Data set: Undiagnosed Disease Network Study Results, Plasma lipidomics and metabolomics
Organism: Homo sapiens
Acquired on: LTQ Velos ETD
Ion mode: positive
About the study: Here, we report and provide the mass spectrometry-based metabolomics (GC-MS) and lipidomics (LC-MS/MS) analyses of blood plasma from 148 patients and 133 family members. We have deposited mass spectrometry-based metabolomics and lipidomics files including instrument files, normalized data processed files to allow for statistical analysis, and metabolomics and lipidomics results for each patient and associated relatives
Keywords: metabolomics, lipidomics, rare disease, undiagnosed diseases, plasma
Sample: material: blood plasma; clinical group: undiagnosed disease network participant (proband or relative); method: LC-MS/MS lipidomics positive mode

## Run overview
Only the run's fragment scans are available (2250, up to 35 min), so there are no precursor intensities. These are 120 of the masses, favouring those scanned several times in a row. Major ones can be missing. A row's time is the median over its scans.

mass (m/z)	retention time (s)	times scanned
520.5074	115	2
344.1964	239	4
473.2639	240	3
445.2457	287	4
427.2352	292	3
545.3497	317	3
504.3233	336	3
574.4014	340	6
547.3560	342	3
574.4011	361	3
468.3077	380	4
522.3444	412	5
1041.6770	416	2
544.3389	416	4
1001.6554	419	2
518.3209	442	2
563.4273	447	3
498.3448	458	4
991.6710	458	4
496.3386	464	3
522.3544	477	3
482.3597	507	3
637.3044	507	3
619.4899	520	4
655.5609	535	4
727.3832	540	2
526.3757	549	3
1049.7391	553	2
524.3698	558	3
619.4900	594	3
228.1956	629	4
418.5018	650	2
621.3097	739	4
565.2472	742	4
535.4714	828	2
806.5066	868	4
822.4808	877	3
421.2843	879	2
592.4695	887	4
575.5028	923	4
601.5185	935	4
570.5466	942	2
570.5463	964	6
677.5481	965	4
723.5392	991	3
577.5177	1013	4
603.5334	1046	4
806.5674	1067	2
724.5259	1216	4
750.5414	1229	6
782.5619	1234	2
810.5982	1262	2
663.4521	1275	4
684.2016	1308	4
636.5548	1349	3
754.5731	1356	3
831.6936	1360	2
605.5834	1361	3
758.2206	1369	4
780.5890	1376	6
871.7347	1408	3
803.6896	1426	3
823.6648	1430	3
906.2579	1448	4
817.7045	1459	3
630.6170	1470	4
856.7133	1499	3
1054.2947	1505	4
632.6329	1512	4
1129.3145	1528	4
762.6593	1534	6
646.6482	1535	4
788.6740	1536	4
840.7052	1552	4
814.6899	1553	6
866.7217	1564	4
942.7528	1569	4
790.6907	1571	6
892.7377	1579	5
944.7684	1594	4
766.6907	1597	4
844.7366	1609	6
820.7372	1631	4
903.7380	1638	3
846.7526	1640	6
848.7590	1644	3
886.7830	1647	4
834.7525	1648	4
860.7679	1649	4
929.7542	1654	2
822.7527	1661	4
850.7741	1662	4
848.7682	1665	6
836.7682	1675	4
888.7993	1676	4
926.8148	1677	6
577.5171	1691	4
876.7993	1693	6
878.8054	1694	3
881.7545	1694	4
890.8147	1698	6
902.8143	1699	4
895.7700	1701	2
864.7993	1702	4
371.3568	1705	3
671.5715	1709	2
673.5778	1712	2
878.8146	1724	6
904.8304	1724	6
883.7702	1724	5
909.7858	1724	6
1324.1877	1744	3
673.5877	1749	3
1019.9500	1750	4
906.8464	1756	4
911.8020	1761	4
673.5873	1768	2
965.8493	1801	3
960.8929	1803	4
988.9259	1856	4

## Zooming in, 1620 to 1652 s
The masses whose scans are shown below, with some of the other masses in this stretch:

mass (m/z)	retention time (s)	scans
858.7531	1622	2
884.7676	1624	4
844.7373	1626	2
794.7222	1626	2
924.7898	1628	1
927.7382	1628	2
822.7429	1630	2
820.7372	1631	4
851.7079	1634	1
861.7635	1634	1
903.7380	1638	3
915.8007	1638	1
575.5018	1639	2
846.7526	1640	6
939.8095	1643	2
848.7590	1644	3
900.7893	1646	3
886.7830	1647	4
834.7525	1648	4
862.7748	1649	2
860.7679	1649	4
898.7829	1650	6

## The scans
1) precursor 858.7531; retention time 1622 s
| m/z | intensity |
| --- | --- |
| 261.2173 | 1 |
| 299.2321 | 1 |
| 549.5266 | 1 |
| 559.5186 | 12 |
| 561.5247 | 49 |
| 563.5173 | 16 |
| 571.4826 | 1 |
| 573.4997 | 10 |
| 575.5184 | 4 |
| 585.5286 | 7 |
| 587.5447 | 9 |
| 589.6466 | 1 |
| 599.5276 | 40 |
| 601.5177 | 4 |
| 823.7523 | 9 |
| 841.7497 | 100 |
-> Tentative composition C54H100NO6+.
Peaks:
  m/z 561.5247 C37H69O3+
  m/z 599.5276 C39H69NO3+•
  m/z 601.5177 C39H69O4+
  m/z 841.7497 C54H99NO5+•

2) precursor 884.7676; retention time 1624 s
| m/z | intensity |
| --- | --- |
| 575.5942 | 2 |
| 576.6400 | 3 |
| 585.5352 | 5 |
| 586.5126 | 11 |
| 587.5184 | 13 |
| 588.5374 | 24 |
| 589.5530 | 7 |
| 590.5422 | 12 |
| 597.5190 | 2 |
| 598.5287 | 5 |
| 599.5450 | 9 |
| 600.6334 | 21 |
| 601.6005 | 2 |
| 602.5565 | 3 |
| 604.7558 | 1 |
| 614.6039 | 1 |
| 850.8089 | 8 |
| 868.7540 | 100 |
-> Tentative composition C56H102NO6+.
Peaks:
  m/z 589.5530 C39H73O3+
  m/z 590.5422 C42H70O+•
  m/z 868.7540 C56H100O6+•

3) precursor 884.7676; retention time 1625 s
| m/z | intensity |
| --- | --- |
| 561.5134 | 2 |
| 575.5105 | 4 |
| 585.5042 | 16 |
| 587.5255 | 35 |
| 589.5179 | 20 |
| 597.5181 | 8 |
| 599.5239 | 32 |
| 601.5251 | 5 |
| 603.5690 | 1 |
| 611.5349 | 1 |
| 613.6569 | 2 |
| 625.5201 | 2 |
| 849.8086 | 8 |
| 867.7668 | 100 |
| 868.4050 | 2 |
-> Ion formula C56H102NO6+; adduct and structure open. Likely class: Glycerolipids. A better scan would help confirm this.
Peaks:
  m/z 587.5255 C35H71O6+
  m/z 589.5179 C38H69O4+
  m/z 599.5239 C36H71O6+
  m/z 867.7668 C56H101NO5+•

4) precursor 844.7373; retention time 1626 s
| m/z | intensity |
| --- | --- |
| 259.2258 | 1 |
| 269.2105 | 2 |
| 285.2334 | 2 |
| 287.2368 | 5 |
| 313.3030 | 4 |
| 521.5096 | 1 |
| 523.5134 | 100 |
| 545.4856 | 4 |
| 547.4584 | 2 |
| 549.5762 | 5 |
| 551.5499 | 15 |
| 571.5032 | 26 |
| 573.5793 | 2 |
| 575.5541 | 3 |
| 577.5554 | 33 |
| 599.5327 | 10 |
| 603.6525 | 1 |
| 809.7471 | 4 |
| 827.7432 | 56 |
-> Tentative composition C53H98NO6+.

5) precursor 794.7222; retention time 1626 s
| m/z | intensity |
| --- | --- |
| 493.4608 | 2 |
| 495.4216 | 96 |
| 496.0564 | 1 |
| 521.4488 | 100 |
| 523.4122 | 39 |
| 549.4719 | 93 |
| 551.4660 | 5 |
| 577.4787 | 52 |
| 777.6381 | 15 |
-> Tentative composition C49H96NO6+. Some main peaks are unassigned, so the spectrum may be mixed.

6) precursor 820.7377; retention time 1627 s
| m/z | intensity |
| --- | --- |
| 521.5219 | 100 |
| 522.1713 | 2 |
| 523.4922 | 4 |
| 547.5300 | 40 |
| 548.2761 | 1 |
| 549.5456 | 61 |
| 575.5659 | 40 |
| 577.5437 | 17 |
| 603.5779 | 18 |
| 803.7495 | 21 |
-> Ion formula C51H98NO6+; adduct and structure open. A better scan would help confirm this.

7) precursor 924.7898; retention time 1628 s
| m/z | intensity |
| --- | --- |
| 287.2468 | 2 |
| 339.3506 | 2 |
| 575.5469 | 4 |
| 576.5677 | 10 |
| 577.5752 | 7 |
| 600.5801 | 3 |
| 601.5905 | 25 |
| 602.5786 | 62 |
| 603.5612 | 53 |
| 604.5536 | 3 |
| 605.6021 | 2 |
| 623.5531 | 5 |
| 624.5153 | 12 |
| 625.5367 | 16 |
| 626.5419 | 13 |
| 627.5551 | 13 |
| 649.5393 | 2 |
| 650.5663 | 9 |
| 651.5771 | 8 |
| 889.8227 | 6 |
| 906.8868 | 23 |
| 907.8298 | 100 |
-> Tentative composition C59H104NO6+. What was isolated is the M+2 isotope of that ion.

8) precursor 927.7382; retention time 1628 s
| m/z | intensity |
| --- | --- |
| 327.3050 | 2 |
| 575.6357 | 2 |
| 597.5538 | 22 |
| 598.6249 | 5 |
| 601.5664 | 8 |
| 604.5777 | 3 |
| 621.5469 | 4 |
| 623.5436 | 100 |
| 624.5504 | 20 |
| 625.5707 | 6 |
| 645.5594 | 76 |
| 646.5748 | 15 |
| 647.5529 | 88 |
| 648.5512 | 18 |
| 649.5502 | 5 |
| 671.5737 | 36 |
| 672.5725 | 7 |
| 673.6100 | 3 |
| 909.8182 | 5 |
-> Ion formula C59H100NaO6+; adduct and structure open. Likely class: Glycerolipids. A better scan would help confirm this.
Peaks:
  m/z 621.5469 C39H73O5+
  m/z 625.5707 C46H73+
  m/z 649.5502 C42H74NaO3+

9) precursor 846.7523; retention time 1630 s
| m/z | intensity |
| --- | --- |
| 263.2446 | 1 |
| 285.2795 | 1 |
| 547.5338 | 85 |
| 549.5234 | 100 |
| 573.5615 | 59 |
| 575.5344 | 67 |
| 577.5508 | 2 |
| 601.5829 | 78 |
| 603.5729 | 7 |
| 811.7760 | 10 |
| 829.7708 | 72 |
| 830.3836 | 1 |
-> Tentative composition C53H100NO6+.
Peaks:
  m/z 549.5234 C36H69O3+
  m/z 573.5615 C39H73O2+
  m/z 603.5729 C40H75O3+

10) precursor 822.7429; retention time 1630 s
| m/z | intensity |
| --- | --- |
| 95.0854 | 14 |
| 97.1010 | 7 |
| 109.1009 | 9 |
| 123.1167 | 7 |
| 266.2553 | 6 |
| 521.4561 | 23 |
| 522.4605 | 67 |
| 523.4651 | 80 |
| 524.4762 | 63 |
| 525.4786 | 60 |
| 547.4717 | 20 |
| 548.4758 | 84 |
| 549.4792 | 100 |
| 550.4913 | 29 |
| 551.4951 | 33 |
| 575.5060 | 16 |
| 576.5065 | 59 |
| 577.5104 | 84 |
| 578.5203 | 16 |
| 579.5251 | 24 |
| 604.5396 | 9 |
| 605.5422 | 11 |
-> Ion formula C51H98NO6+; adduct and structure open. What was isolated is the M+2 isotope of that ion.

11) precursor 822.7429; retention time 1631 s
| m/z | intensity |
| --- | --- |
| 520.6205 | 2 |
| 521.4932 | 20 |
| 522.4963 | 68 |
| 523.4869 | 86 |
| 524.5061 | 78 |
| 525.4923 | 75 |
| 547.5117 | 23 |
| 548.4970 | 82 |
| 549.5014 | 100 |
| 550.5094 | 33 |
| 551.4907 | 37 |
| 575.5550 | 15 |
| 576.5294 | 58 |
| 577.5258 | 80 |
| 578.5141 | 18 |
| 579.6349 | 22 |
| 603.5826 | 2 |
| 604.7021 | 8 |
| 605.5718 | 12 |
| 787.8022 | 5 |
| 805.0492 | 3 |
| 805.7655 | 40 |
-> Tentative composition C51H98NO6+. What was isolated is the M+2 isotope of that ion.

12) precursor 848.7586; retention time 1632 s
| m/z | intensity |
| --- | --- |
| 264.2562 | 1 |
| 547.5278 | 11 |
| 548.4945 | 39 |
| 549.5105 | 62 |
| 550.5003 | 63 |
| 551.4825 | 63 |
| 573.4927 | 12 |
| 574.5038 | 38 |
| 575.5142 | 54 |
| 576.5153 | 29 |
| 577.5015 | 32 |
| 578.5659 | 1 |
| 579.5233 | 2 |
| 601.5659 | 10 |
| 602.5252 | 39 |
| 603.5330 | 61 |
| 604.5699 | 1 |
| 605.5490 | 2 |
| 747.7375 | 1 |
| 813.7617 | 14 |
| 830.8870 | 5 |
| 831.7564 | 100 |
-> Tentative composition C53H100NO6+. What was isolated is the M+2 isotope of that ion.

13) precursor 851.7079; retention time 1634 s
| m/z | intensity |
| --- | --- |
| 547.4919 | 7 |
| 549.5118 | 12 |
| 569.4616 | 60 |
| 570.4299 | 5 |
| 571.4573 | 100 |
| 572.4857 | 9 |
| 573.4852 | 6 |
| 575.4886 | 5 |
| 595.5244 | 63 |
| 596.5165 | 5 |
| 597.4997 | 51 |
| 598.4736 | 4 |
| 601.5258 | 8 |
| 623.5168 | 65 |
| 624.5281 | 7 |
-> Tentative composition C53H96NaO6+. A better scan would help confirm this.

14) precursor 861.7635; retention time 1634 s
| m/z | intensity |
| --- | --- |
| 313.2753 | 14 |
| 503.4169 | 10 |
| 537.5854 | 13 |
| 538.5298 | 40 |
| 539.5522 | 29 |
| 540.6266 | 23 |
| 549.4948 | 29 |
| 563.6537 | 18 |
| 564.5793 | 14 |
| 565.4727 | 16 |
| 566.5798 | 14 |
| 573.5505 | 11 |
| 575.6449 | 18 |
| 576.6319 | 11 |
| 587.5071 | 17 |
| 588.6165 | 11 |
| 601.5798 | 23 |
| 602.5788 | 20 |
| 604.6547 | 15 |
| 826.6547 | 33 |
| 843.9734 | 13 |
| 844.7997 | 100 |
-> Tentative composition C53H101N2O6+. This ion alone may not settle the call.

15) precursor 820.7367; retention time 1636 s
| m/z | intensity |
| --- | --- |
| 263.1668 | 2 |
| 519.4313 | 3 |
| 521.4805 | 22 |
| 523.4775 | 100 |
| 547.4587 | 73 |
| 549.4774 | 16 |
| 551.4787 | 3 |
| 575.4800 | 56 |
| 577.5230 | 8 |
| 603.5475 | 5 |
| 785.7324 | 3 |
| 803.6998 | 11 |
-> Tentative composition C51H98NO6+. A better scan would help confirm this.

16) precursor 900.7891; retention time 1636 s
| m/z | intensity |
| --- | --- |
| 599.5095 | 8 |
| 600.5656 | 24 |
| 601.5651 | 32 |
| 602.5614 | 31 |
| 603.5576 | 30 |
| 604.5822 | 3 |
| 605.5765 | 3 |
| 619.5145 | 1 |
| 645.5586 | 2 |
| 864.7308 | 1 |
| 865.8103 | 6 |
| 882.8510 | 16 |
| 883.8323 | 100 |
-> Tentative composition C57H104NO6+. What was isolated is the M+2 isotope of that ion.

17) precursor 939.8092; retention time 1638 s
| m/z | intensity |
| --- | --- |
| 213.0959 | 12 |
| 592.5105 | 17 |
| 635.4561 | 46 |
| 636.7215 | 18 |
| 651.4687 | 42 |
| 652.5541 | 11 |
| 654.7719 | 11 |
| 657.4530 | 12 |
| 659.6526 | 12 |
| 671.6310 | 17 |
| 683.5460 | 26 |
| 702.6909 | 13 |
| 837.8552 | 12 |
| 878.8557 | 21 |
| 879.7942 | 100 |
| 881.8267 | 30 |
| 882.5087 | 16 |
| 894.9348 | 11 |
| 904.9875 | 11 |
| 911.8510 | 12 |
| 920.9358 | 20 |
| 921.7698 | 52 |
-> Tentative composition C59H107N2O6+. This ion alone may not settle the call.

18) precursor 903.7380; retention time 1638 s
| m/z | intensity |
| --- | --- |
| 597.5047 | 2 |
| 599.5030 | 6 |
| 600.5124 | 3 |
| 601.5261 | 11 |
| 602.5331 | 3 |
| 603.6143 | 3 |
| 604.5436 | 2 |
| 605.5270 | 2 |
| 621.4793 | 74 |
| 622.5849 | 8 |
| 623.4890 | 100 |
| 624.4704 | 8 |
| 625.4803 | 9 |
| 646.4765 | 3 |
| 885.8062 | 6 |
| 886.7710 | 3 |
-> Ion formula C57H100NaO6+; adduct and structure open. A better scan would help confirm this.

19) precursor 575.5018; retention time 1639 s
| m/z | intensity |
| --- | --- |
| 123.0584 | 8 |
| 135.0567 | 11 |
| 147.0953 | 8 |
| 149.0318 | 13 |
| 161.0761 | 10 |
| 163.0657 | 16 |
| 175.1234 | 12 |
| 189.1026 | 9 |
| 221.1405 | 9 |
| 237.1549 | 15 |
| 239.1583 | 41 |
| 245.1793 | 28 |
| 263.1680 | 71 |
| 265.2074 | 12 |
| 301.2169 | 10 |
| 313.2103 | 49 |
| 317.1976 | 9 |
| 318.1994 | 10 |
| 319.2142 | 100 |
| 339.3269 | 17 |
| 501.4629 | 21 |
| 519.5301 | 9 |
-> Ion formula C37H67O4+; adduct and structure open. A better scan would help confirm this. Some main peaks are unassigned, so the spectrum may be mixed.

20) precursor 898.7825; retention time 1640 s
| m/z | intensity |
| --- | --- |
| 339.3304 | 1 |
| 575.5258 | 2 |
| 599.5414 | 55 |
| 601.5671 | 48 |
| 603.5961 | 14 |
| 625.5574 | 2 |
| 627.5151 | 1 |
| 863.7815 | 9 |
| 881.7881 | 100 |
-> Tentative composition C57H104NO6+. A better scan would help confirm this.

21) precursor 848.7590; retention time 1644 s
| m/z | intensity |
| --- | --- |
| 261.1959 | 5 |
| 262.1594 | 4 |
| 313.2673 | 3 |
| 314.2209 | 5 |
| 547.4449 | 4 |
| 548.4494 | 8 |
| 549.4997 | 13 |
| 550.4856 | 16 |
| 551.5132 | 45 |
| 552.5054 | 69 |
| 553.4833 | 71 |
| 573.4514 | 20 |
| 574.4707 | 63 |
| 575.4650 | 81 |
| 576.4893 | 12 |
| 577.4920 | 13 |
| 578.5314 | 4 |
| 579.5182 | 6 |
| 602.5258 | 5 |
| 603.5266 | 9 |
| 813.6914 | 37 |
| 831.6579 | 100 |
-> Tentative composition C53H100NO6+. What was isolated is the M+2 isotope of that ion.

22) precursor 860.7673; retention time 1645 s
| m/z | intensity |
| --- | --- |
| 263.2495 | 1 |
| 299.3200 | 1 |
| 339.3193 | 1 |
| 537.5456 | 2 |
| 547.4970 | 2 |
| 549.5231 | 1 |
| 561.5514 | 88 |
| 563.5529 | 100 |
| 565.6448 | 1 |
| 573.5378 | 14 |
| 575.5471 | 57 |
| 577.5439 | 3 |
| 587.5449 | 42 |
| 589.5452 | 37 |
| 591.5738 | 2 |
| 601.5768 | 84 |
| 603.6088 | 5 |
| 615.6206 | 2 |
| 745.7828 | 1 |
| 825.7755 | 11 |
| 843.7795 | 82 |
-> Tentative composition C54H102NO6+.

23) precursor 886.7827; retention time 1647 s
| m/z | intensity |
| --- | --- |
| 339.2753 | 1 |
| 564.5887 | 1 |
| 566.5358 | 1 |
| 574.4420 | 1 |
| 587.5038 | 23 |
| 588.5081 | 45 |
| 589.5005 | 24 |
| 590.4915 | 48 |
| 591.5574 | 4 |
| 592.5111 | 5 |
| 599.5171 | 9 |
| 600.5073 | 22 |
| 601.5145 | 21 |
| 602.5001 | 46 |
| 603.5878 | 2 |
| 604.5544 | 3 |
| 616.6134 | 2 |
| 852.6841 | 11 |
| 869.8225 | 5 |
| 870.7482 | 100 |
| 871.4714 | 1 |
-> Ion formula C56H104NO6+; adduct and structure open. A better scan would help confirm this.

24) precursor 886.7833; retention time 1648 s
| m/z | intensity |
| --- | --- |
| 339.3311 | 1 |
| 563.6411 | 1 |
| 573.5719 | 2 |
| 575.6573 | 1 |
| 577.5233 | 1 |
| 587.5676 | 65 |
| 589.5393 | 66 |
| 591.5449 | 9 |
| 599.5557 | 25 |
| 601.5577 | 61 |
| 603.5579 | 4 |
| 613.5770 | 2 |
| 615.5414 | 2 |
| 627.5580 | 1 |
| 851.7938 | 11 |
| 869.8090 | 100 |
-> Tentative composition C56H104NO6+. A better scan would help confirm this.

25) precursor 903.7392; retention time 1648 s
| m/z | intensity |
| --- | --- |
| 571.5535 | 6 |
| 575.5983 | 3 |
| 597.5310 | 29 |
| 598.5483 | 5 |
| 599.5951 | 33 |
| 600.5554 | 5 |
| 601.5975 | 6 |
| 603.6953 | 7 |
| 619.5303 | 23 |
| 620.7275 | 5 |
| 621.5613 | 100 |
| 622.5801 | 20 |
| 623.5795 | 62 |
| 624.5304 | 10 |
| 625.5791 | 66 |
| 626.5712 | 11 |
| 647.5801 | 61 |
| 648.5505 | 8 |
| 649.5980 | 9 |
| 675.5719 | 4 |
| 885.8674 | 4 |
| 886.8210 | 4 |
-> Tentative composition C57H100NaO6+. A better scan would help confirm this.

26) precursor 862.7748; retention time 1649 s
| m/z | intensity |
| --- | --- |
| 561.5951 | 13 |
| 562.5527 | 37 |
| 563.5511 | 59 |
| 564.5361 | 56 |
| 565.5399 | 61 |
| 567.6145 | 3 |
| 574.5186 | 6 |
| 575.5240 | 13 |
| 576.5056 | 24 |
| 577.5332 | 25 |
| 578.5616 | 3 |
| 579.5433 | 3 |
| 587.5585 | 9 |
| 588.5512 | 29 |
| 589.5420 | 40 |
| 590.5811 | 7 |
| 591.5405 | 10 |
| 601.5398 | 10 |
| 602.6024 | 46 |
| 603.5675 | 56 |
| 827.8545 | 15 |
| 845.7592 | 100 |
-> Tentative composition C54H102NO6+. What was isolated is the M+2 isotope of that ion.

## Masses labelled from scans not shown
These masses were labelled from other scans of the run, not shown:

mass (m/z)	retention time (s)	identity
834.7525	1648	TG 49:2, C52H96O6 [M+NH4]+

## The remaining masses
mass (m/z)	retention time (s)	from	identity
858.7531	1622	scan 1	tentatively C54H100NO6+
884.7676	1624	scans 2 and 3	tentatively C56H102NO6+
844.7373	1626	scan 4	tentatively C53H98NO6+
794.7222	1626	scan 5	tentatively C49H96NO6+ (the spectrum may be mixed)
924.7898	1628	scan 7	perhaps an isotope peak of C59H104NO6+
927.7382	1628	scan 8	probably C59H100NaO6+
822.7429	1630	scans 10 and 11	perhaps an isotope peak of C51H98NO6+
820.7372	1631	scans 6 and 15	probably C51H98NO6+
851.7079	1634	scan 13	tentatively C53H96NaO6+
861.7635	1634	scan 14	tentatively C53H101N2O6+
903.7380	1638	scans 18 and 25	probably C57H100NaO6+
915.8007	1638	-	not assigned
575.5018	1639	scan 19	probably C37H67O4+ (the spectrum may be mixed)
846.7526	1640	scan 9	tentatively C53H100NO6+
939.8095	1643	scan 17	tentatively C59H107N2O6+
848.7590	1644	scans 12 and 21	perhaps an isotope peak of C53H100NO6+
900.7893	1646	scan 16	perhaps an isotope peak of C57H104NO6+
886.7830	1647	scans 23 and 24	probably C56H104NO6+
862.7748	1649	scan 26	perhaps an isotope peak of C54H102NO6+
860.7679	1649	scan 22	tentatively C54H102NO6+
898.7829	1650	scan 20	tentatively C57H104NO6+